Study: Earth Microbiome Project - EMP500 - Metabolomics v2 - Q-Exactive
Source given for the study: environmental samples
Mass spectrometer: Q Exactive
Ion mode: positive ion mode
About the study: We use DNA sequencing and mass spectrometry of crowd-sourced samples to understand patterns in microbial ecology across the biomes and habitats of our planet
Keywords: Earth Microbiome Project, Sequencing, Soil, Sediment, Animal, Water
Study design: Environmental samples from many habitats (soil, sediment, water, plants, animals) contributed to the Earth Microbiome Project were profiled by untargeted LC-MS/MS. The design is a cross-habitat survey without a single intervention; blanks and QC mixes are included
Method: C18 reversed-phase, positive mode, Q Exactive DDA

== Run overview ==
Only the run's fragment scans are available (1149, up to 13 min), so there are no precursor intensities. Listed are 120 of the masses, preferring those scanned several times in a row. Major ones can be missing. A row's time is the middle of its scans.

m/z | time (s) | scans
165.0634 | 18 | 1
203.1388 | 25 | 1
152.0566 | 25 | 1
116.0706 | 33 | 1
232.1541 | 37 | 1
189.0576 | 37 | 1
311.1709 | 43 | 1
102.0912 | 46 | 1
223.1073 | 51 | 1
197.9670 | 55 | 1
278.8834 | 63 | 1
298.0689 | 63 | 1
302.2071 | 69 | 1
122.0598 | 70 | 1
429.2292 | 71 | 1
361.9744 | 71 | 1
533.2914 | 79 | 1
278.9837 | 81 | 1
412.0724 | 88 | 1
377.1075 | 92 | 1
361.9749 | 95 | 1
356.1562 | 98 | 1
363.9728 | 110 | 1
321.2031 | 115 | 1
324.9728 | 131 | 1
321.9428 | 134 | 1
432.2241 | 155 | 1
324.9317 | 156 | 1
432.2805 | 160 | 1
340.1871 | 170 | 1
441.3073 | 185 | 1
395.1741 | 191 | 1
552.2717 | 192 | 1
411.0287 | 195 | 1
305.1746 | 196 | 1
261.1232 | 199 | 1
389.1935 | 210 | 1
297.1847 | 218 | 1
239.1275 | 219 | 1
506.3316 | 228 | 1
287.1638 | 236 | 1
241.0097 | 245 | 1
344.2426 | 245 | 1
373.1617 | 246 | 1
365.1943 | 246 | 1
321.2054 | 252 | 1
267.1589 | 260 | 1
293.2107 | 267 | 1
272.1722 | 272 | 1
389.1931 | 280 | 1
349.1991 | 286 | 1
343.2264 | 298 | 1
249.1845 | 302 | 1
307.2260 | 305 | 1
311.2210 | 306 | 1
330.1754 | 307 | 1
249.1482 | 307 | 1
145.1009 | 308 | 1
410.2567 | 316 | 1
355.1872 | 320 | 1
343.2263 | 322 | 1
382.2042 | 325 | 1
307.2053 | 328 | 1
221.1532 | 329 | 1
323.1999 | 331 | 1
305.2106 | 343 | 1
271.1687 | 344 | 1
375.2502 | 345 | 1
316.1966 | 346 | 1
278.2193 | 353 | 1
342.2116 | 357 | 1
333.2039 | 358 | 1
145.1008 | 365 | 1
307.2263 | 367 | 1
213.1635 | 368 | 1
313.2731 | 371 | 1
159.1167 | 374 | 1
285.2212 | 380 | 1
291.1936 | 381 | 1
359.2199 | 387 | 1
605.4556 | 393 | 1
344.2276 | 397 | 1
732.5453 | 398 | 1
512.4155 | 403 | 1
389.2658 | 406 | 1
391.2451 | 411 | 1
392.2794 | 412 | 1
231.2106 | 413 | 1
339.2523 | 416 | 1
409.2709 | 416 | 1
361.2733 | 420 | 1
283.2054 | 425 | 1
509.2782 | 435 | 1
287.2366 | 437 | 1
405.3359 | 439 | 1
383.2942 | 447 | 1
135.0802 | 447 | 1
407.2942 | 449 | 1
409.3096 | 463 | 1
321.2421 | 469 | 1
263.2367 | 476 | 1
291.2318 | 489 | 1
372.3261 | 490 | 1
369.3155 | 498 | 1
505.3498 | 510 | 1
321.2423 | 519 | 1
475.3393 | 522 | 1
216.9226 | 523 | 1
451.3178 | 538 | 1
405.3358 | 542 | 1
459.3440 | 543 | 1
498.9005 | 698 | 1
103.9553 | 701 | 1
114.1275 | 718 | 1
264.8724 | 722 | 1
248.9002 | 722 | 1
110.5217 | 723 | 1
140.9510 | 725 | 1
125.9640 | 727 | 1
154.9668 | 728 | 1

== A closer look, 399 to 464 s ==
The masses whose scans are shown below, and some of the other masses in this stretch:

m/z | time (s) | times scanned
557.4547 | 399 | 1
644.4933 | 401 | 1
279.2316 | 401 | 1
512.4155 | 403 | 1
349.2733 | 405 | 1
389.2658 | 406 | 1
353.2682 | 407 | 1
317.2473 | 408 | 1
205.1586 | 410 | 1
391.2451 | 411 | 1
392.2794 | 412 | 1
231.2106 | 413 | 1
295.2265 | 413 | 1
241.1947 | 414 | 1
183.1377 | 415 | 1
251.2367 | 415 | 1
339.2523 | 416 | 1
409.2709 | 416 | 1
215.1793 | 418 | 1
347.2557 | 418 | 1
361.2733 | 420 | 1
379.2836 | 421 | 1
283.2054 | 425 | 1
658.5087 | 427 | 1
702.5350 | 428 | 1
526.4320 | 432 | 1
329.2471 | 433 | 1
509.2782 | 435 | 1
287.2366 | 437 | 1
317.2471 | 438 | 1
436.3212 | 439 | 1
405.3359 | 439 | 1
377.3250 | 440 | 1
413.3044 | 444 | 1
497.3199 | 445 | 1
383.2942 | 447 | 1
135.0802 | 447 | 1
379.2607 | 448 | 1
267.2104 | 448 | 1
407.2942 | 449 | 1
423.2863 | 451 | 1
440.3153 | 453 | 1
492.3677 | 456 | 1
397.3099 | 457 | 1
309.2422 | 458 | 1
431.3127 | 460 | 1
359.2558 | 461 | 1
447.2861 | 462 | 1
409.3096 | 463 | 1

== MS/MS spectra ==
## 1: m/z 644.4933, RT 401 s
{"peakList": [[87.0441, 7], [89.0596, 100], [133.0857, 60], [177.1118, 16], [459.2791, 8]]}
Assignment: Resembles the [M+NH4]+ spectrum of Polidocanol (CCCCCCCCCCCCOCCOCCOCCOCCOCCOCCOCCOCCOCCO, m/z 600.4681); the precursor differs by +C2H4O. Formula C32H66O11, [M+NH4]+. The link is tentative.
Assigned peaks:
- 87.0441 C4H7O2+
- 89.0596 C4H9O2+
- 133.0857 C6H13O3+
- 177.1118 C8H17O4+
- 459.2791 C20H43O11+

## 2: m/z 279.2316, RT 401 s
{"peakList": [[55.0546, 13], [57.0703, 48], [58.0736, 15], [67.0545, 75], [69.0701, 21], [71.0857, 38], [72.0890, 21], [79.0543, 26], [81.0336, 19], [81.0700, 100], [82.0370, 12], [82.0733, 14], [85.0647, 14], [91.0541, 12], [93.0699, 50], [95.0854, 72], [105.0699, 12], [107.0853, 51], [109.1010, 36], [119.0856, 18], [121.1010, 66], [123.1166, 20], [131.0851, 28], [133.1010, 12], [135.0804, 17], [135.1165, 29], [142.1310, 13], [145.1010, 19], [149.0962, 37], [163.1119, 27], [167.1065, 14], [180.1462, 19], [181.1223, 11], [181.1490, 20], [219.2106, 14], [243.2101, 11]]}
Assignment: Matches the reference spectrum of 8-hydroxy-8-(3-octyloxiran-2-yl)octanoic acid. Formula C18H34O4, ion [M+H-2H2O]+, structure C(CCCCCC(O)C1OC1CCCCCCCC)C(=O)O. Shorthand FA 18:1;O2.
Assigned peaks:
- 55.0546 C4H7+
- 57.0703 C4H9+
- 67.0545 C5H7+
- 69.0701 C5H9+
- 71.0857 C5H11+
- 79.0543 C6H7+
- 81.0700 C6H9+
- 85.0647 C5H9O+
- 91.0541 C7H7+
- 93.0699 C7H9+
- 95.0854 C7H11+
- 105.0699 C8H9+
- 107.0853 C8H11+
- 109.1010 C8H13+
- 119.0856 C9H11+
- 121.1010 C9H13+
- 123.1166 C9H15+
- 131.0851 C10H11+
- 133.1010 C10H13+
- 135.0804 C9H11O+
- 135.1165 C10H15+
- 145.1010 C11H13+
- 149.0962 C10H13O+
- 163.1119 C11H15O+
- 167.1065 C10H15O2+
- 181.1223 C11H17O2+ (C7H14 lost)
- 219.2106 C16H27+ (C2H4O2 lost)
- 243.2101 C18H27+ (2 H2O lost)

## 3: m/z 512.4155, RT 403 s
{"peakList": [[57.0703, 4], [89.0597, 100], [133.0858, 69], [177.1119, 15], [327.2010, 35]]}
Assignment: Likely formula C26H54O8 ([M+NH4]+, ion C26H58NO8+). Likely class: Organooxygen compounds.
Assigned peaks:
- 57.0703 C4H9+
- 89.0597 C4H9O2+
- 133.0858 C6H13O3+
- 177.1119 C8H17O4+
- 327.2010 C14H31O8+

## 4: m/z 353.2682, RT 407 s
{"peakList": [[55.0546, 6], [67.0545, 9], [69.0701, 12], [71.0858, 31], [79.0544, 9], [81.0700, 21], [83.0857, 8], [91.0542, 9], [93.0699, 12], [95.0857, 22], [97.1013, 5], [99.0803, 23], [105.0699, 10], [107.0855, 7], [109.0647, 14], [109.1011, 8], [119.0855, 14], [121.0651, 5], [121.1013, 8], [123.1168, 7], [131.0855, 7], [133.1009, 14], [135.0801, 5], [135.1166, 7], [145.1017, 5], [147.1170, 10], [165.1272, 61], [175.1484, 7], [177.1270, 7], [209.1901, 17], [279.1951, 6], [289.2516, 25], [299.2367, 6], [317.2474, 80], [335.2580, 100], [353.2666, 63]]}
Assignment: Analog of FA 18:2;O; mass difference +56.0262, +C3H4O. Ion C21H37O4+, neutral C21H36O4. The formula is firmer than the structure.
Assigned peaks:
- 55.0546 C4H7+
- 67.0545 C5H7+
- 69.0701 C5H9+
- 71.0858 C5H11+
- 79.0544 C6H7+
- 81.0700 C6H9+
- 83.0857 C6H11+
- 91.0542 C7H7+
- 93.0699 C7H9+
- 95.0857 C7H11+
- 97.1013 C7H13+
- 99.0803 C6H11O+
- 105.0699 C8H9+
- 107.0855 C8H11+
- 109.1011 C8H13+
- 119.0855 C9H11+
- 121.1013 C9H13+
- 123.1168 C9H15+
- 131.0855 C10H11+
- 133.1009 C10H13+
- 135.0801 C9H11O+
- 135.1166 C10H15+
- 145.1017 C11H13+
- 147.1170 C11H15+
- 165.1272 C11H17O+
- 177.1270 C12H17O+
- 289.2516 C20H33O+ (CH2O2 + H2O lost)
- 299.2367 C21H31O+ (3 H2O lost)
- 317.2474 C21H33O2+ (2 H2O lost)
- 335.2580 C21H35O3+ (H2O lost)
- 353.2666 C21H37O4+ (precursor)

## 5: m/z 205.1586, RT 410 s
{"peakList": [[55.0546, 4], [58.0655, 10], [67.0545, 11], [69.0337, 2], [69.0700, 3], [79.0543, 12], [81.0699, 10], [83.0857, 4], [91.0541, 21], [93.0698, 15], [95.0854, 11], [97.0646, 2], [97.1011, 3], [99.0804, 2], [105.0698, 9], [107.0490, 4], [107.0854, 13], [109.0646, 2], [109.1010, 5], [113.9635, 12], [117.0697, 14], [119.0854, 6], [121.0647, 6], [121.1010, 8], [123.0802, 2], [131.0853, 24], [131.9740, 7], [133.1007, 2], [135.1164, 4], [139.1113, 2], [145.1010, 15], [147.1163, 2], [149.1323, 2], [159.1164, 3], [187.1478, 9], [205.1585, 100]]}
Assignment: Composition C14H21O+; not identified further.
Assigned peaks:
- 55.0546 C4H7+
- 67.0545 C5H7+
- 69.0337 C4H5O+
- 69.0700 C5H9+
- 79.0543 C6H7+
- 81.0699 C6H9+
- 83.0857 C6H11+
- 91.0541 C7H7+
- 93.0698 C7H9+
- 95.0854 C7H11+
- 97.0646 C6H9O+
- 97.1011 C7H13+
- 99.0804 C6H11O+
- 105.0698 C8H9+
- 107.0490 C7H7O+ (C7H14 lost)
- 107.0854 C8H11+ (C6H10O lost)
- 109.0646 C7H9O+ (C7H12 lost)
- 109.1010 C8H13+ (C6H8O lost)
- 117.0697 C9H9+ (C5H12O lost)
- 119.0854 C9H11+ (C5H10O lost)
- 121.0647 C8H9O+ (C6H12 lost)
- 121.1010 C9H13+ (C5H8O lost)
- 123.0802 C8H11O+ (C6H10 lost)
- 131.0853 C10H11+ (C4H10O lost)
- 133.1007 C10H13+ (C4H8O lost)
- 135.1164 C10H15+ (C4H6O lost)
- 139.1113 C9H15O+ (C5H6 lost)
- 145.1010 C11H13+ (C3H8O lost)
- 147.1163 C11H15+ (C3H6O lost)
- 149.1323 C11H17+ (C3H4O lost)
- 159.1164 C12H15+ (C2H6O lost)
- 187.1478 C14H19+ (H2O lost)
- 205.1585 C14H21O+ (precursor)

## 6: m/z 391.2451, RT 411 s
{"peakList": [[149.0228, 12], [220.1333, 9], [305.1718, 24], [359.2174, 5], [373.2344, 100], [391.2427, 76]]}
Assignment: Likely formula C21H36O5 ([M+Na]+, ion C21H36NaO5+). Likely class: Fatty Acyls.
Candidates for C21H36O5 [M+Na]+, with the chance of each:
- CCCCC(O)CC=CC1C(O)CC(=O)C1CCCCCCC(=O)OC, p=0.11
- Carboprost, CCCCCC(C)(O)C=CC1C(O)CC(O)C1CC=CCCCC(=O)O, p=0.09
- CCCC(C)(O)CC=CC1C(O)CC(=O)C1CCCCCCC(=O)OC, p=0.04
- CCCCC(C)(O)CC=CC1C(O)CC(=O)C1CCCCCC(=O)OC, p=0.03
- CCCCCC(O)C=CC1C(O)CC(=O)C1CCCCCCC(=O)OC, p=0.03
- something else, p=0.70
Assigned peaks:
- 149.0228 C8H5O3+
- 305.1718 C16H26NaO4+ (C5H10O lost)
- 373.2344 C21H34NaO4+ (H2O lost)
- 391.2427 C21H36NaO5+ (precursor)

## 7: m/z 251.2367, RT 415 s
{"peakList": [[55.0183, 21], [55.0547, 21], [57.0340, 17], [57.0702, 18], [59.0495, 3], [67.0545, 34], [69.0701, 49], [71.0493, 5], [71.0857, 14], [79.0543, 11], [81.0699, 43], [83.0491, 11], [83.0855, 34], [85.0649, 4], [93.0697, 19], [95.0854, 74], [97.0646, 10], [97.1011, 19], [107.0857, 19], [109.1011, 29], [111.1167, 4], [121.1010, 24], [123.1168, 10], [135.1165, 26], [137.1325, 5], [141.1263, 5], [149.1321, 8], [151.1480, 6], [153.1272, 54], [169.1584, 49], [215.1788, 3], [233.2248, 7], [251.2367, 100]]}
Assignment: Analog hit: FA 18:1 | [M+H-H2O]+ | delta -14.0157 | -CH2. That gives C17H31O+. The link is tentative.
Assigned peaks:
- 55.0547 C4H7+
- 57.0340 C3H5O+
- 57.0702 C4H9+
- 67.0545 C5H7+
- 69.0701 C5H9+
- 71.0493 C4H7O+
- 71.0857 C5H11+
- 79.0543 C6H7+
- 81.0699 C6H9+
- 83.0491 C5H7O+
- 83.0855 C6H11+
- 85.0649 C5H9O+
- 93.0697 C7H9+
- 95.0854 C7H11+
- 97.0646 C6H9O+
- 97.1011 C7H13+
- 107.0857 C8H11+
- 109.1011 C8H13+
- 111.1167 C8H15+
- 121.1010 C9H13+
- 123.1168 C9H15+
- 135.1165 C10H15+
- 137.1325 C10H17+
- 141.1263 C9H17O+
- 149.1321 C11H17+
- 151.1480 C11H19+
- 153.1272 C10H17O+ (C7H14 lost)
- 251.2367 C17H31O+ (precursor)

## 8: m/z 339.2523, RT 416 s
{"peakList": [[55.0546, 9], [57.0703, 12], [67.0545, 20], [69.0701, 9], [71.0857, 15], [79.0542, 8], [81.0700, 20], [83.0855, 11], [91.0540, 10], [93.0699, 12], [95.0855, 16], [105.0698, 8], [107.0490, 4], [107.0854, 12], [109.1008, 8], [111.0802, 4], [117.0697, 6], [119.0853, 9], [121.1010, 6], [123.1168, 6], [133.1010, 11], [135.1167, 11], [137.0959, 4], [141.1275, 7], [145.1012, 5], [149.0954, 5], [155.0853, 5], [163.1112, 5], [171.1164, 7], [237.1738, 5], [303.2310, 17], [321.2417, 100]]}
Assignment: Likely formula C20H34O4 ([M+H]+, ion C20H35O4+).
Assigned peaks:
- 55.0546 C4H7+
- 57.0703 C4H9+
- 67.0545 C5H7+
- 69.0701 C5H9+
- 71.0857 C5H11+
- 79.0542 C6H7+
- 81.0700 C6H9+
- 83.0855 C6H11+
- 91.0540 C7H7+
- 93.0699 C7H9+
- 95.0855 C7H11+
- 105.0698 C8H9+
- 107.0490 C7H7O+
- 107.0854 C8H11+
- 109.1008 C8H13+
- 111.0802 C7H11O+
- 117.0697 C9H9+
- 119.0853 C9H11+
- 121.1010 C9H13+
- 123.1168 C9H15+
- 133.1010 C10H13+
- 135.1167 C10H15+
- 137.0959 C9H13O+
- 141.1275 C9H17O+
- 145.1012 C11H13+
- 149.0954 C10H13O+
- 155.0853 C12H11+
- 163.1112 C11H15O+
- 171.1164 C13H15+
- 303.2310 C20H31O2+ (2 H2O lost)
- 321.2417 C20H33O3+ (H2O lost)

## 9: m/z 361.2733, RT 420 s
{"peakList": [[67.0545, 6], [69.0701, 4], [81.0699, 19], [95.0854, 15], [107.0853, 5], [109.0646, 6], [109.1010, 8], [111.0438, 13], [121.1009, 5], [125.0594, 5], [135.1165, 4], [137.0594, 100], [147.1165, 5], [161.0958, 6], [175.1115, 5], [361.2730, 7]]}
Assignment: Composition C23H37O3+; not identified further.
Assigned peaks:
- 67.0545 C5H7+
- 69.0701 C5H9+
- 81.0699 C6H9+
- 95.0854 C7H11+
- 107.0853 C8H11+
- 109.0646 C7H9O+
- 109.1010 C8H13+
- 111.0438 C6H7O2+
- 121.1009 C9H13+
- 125.0594 C7H9O2+
- 135.1165 C10H15+
- 137.0594 C8H9O2+
- 147.1165 C11H15+
- 161.0958 C11H13O+
- 175.1115 C12H15O+
- 361.2730 C23H37O3+ (precursor)

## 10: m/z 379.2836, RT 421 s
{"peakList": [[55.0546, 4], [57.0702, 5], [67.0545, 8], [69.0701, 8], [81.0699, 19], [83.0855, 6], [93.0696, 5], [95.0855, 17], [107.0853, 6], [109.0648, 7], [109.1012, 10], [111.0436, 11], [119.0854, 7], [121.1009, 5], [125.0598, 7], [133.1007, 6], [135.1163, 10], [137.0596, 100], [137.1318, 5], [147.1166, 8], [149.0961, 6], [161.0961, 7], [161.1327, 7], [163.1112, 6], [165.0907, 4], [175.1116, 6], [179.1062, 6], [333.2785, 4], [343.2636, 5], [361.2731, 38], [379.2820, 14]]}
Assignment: Composition C23H39O4+; not identified further.
Assigned peaks:
- 55.0546 C4H7+
- 57.0702 C4H9+
- 67.0545 C5H7+
- 69.0701 C5H9+
- 81.0699 C6H9+
- 83.0855 C6H11+
- 93.0696 C7H9+
- 95.0855 C7H11+
- 107.0853 C8H11+
- 109.0648 C7H9O+
- 109.1012 C8H13+
- 111.0436 C6H7O2+
- 119.0854 C9H11+
- 121.1009 C9H13+
- 125.0598 C7H9O2+
- 133.1007 C10H13+
- 135.1163 C10H15+
- 137.0596 C8H9O2+
- 137.1318 C10H17+
- 147.1166 C11H15+
- 149.0961 C10H13O+
- 161.0961 C11H13O+
- 161.1327 C12H17+
- 163.1112 C11H15O+
- 165.0907 C10H13O2+
- 175.1116 C12H15O+
- 179.1062 C11H15O2+
- 333.2785 C22H37O2+ (CH2O2 lost)
- 343.2636 C23H35O2+ (2 H2O lost)
- 361.2731 C23H37O3+ (H2O lost)
- 379.2820 C23H39O4+ (precursor)

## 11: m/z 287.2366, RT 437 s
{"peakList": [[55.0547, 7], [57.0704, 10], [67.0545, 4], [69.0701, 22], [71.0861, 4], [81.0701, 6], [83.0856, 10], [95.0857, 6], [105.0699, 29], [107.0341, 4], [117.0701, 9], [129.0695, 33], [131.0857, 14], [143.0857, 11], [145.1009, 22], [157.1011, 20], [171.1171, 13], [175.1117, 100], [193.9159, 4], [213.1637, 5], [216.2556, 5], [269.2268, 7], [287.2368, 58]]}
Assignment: Composition C20H31O+; not identified further.
Assigned peaks:
- 55.0547 C4H7+
- 57.0704 C4H9+
- 67.0545 C5H7+
- 69.0701 C5H9+
- 71.0861 C5H11+
- 81.0701 C6H9+
- 83.0856 C6H11+
- 95.0857 C7H11+
- 105.0699 C8H9+
- 117.0701 C9H9+
- 129.0695 C10H9+
- 131.0857 C10H11+
- 143.0857 C11H11+
- 145.1009 C11H13+
- 157.1011 C12H13+
- 171.1171 C13H15+
- 175.1117 C12H15O+
- 213.1637 C16H21+ (C4H10O lost)
- 269.2268 C20H29+ (H2O lost)
- 287.2368 C20H31O+ (precursor)

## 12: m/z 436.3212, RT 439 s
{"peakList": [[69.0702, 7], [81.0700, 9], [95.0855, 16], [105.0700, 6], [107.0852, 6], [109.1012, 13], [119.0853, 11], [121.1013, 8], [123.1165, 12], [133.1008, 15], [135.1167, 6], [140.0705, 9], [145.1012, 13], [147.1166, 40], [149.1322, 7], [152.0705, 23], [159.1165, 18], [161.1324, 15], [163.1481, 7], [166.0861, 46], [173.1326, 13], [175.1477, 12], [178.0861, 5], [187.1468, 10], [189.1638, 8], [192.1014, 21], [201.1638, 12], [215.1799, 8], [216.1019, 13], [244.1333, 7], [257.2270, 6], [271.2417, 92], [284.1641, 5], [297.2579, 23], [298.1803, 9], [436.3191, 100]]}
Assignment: Ion C29H42NO2+; neutral C29H41NO2, RDBE 10; structure open.
Assigned peaks:
- 69.0702 C5H9+
- 81.0700 C6H9+
- 95.0855 C7H11+
- 105.0700 C8H9+
- 107.0852 C8H11+
- 109.1012 C8H13+
- 119.0853 C9H11+
- 121.1013 C9H13+
- 123.1165 C9H15+
- 133.1008 C10H13+
- 135.1167 C10H15+
- 140.0705 C7H10NO2+
- 145.1012 C11H13+
- 147.1166 C11H15+
- 149.1322 C11H17+
- 152.0705 C8H10NO2+
- 159.1165 C12H15+
- 161.1324 C12H17+
- 163.1481 C12H19+
- 166.0861 C9H12NO2+
- 173.1326 C13H17+
- 175.1477 C13H19+
- 178.0861 C10H12NO2+
- 189.1638 C14H21+
- 192.1014 C11H14NO2+
- 201.1638 C15H21+
- 215.1799 C16H23+
- 216.1019 C13H14NO2+
- 244.1333 C15H18NO2+
- 257.2270 C19H29+
- 271.2417 C20H31+
- 284.1641 C18H22NO2+
- 297.2579 C22H33+
- 298.1803 C19H24NO2+
- 436.3191 C29H42NO2+ (precursor)

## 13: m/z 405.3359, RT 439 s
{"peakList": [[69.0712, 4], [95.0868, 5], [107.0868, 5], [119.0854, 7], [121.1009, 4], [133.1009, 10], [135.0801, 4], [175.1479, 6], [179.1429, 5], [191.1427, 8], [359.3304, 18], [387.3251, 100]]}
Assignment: Composition C26H45O3+; not identified further.
Assigned peaks:
- 119.0854 C9H11+
- 121.1009 C9H13+
- 133.1009 C10H13+
- 135.0801 C9H11O+
- 175.1479 C13H19+
- 179.1429 C12H19O+
- 191.1427 C13H19O+
- 359.3304 C25H43O+ (CH2O2 lost)
- 387.3251 C26H43O2+ (H2O lost)

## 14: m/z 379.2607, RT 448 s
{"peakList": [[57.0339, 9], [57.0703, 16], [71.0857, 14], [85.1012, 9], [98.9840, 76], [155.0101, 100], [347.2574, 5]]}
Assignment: Likely formula C19H39O5P ([M+H]+, ion C19H40O5P+).
Assigned peaks:
- 57.0339 C3H5O+
- 57.0703 C4H9+
- 71.0857 C5H11+
- 85.1012 C6H13+
- 98.9840 H4O4P+
- 155.0101 C3H8O5P+

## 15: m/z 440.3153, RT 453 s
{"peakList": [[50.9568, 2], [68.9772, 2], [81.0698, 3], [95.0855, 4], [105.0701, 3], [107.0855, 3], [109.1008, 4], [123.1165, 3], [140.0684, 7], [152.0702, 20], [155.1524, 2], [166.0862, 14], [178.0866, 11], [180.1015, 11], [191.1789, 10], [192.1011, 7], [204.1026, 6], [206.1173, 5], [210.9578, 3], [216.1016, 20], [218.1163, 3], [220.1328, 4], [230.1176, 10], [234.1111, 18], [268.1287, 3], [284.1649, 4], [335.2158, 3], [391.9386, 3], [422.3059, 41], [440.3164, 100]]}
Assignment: Composition C28H42NO3+; not identified further.
Assigned peaks:
- 81.0698 C6H9+
- 95.0855 C7H11+
- 105.0701 C8H9+
- 107.0855 C8H11+
- 109.1008 C8H13+
- 123.1165 C9H15+
- 152.0702 C8H10NO2+
- 166.0862 C9H12NO2+
- 178.0866 C10H12NO2+
- 180.1015 C10H14NO2+
- 191.1789 C14H23+
- 192.1011 C11H14NO2+
- 206.1173 C12H16NO2+
- 216.1016 C13H14NO2+
- 218.1163 C13H16NO2+
- 220.1328 C13H18NO2+
- 230.1176 C14H16NO2+
- 284.1649 C18H22NO2+
- 422.3059 C28H40NO2+ (H2O lost)
- 440.3164 C28H42NO3+ (precursor)

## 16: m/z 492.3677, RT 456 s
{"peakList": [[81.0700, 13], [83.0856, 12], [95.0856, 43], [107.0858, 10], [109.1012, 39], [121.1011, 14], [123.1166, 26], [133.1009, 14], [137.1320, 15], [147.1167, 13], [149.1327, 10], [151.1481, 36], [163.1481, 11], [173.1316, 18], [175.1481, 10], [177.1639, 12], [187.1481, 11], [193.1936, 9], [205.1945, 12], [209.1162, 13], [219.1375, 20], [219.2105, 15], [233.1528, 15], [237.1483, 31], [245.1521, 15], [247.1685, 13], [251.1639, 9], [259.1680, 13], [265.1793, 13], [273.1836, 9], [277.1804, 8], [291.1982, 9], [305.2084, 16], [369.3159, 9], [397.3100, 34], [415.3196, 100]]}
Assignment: [M+NH4]+ of C29H46O5; a weak lead is CCC1(C)CCCC2(C)C1CCC1(C)C2CC(OC(C)=O)C2(C)C3C(=O)OC(C)C3C(O)CC12 or something close to it.
Assigned peaks:
- 81.0700 C6H9+
- 83.0856 C6H11+
- 95.0856 C7H11+
- 107.0858 C8H11+
- 109.1012 C8H13+
- 121.1011 C9H13+
- 123.1166 C9H15+
- 133.1009 C10H13+
- 137.1320 C10H17+
- 147.1167 C11H15+
- 149.1327 C11H17+
- 151.1481 C11H19+
- 163.1481 C12H19+
- 173.1316 C13H17+
- 175.1481 C13H19+
- 177.1639 C13H21+
- 187.1481 C14H19+
- 205.1945 C15H25+
- 209.1162 C12H17O3+
- 219.1375 C14H19O2+
- 219.2105 C16H27+
- 233.1528 C15H21O2+
- 237.1483 C14H21O3+
- 247.1685 C16H23O2+
- 251.1639 C15H23O3+
- 259.1680 C17H23O2+
- 265.1793 C16H25O3+
- 273.1836 C18H25O2+
- 277.1804 C17H25O3+
- 369.3159 C26H41O+
- 397.3100 C27H41O2+
- 415.3196 C27H43O3+ (C2H7NO2 lost)

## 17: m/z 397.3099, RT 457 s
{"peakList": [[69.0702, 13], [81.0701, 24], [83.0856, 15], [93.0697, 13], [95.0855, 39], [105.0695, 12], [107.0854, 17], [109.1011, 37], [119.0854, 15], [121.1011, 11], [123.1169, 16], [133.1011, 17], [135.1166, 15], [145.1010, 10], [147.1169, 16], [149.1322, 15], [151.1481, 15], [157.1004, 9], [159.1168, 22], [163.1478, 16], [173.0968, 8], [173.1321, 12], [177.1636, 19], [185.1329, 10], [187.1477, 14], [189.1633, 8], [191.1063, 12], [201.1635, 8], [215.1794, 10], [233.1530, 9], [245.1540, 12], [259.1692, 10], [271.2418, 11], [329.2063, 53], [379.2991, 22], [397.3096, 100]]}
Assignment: Composition C27H41O2+; not identified further. Possibly formed in the source.
Assigned peaks:
- 69.0702 C5H9+
- 81.0701 C6H9+
- 83.0856 C6H11+
- 93.0697 C7H9+
- 95.0855 C7H11+
- 105.0695 C8H9+
- 107.0854 C8H11+
- 109.1011 C8H13+
- 119.0854 C9H11+
- 121.1011 C9H13+
- 123.1169 C9H15+
- 133.1011 C10H13+
- 135.1166 C10H15+
- 145.1010 C11H13+
- 147.1169 C11H15+
- 149.1322 C11H17+
- 151.1481 C11H19+
- 157.1004 C12H13+
- 159.1168 C12H15+
- 163.1478 C12H19+
- 173.0968 C12H13O+
- 173.1321 C13H17+
- 177.1636 C13H21+
- 185.1329 C14H17+
- 187.1477 C14H19+
- 189.1633 C14H21+
- 191.1063 C12H15O2+
- 201.1635 C15H21+
- 215.1794 C16H23+
- 233.1530 C15H21O2+
- 245.1540 C16H21O2+
- 259.1692 C17H23O2+
- 271.2418 C20H31+
- 379.2991 C27H39O+ (H2O lost)
- 397.3096 C27H41O2+ (precursor)

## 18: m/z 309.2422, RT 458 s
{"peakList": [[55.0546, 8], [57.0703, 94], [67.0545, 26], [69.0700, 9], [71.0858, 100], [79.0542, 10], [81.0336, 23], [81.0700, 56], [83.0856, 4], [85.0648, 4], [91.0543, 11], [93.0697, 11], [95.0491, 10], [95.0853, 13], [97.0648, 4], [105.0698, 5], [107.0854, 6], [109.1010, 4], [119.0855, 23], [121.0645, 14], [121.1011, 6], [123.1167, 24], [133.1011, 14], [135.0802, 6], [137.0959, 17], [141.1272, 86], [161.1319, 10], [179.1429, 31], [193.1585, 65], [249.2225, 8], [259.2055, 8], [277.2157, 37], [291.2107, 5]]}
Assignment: Composition C19H33O3+; not identified further.
Assigned peaks:
- 55.0546 C4H7+
- 57.0703 C4H9+
- 67.0545 C5H7+
- 69.0700 C5H9+
- 71.0858 C5H11+
- 79.0542 C6H7+
- 81.0336 C5H5O+
- 81.0700 C6H9+
- 83.0856 C6H11+
- 85.0648 C5H9O+
- 91.0543 C7H7+
- 93.0697 C7H9+
- 95.0491 C6H7O+
- 95.0853 C7H11+
- 97.0648 C6H9O+
- 105.0698 C8H9+
- 107.0854 C8H11+
- 109.1010 C8H13+
- 119.0855 C9H11+
- 121.0645 C8H9O+
- 121.1011 C9H13+
- 123.1167 C9H15+
- 133.1011 C10H13+
- 135.0802 C9H11O+
- 137.0959 C9H13O+
- 141.1272 C9H17O+
- 161.1319 C12H17+
- 179.1429 C12H19O+
- 193.1585 C13H21O+
- 259.2055 C18H27O+
- 277.2157 C18H29O2+ (CH4O lost)

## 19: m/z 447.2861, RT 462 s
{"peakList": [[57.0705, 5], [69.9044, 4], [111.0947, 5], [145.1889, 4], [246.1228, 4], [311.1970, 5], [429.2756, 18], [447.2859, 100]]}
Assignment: Tentative composition C28H40NaO3+. This ion alone may not settle the call.
Assigned peaks:
- 57.0705 C4H9+
- 246.1228 C13H19NaO3+•
- 311.1970 C19H28NaO2+
- 429.2756 C28H38NaO2+ (H2O lost)
- 447.2859 C28H40NaO3+ (precursor)

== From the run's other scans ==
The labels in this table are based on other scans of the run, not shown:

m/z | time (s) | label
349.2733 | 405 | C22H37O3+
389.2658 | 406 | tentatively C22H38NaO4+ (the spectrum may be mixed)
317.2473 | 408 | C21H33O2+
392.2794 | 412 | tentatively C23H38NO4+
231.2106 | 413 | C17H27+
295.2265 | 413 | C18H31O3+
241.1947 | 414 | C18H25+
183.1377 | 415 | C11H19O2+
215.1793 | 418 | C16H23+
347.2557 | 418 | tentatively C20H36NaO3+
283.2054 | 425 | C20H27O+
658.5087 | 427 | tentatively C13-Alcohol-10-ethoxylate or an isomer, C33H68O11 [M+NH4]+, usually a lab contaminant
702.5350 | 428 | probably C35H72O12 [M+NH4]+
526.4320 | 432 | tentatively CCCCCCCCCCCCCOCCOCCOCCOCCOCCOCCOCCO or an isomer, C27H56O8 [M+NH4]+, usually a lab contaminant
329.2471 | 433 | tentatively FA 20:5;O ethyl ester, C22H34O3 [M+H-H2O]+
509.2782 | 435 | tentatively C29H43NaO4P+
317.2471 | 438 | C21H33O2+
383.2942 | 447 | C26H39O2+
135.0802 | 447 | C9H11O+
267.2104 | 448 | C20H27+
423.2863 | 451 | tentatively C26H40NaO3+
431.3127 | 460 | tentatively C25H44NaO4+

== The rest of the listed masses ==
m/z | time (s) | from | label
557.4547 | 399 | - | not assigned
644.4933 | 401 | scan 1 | probably C32H66O11 [M+NH4]+
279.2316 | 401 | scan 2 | putatively 8-hydroxy-8-(3-octyloxiran-2-yl)octanoic acid, C18H34O4 [M+H-2H2O]+
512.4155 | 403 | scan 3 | probably C26H54O8 [M+NH4]+
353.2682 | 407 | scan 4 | C21H37O4+
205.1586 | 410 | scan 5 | C14H21O+
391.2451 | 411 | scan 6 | probably C21H36O5 [M+Na]+
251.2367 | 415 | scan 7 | C17H31O+
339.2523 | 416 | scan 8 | probably C20H34O4 [M+H]+
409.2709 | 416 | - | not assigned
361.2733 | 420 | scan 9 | C23H37O3+
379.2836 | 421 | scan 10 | C23H39O4+
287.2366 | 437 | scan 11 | C20H31O+
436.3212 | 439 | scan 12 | C29H42NO2+
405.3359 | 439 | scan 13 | C26H45O3+
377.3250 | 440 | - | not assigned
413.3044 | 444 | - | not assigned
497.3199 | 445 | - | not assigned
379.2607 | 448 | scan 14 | probably C19H39O5P [M+H]+
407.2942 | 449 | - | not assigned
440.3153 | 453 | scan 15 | C28H42NO3+
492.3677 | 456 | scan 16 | tentatively CCC1(C)CCCC2(C)C1CCC1(C)C2CC(OC(C)=O)C2(C)C3C(=O)OC(C)C3C(O)CC12 or an isomer, C29H46O5 [M+NH4]+
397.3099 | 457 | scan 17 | C27H41O2+
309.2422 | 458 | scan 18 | C19H33O3+
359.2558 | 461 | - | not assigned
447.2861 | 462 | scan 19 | tentatively C28H40NaO3+
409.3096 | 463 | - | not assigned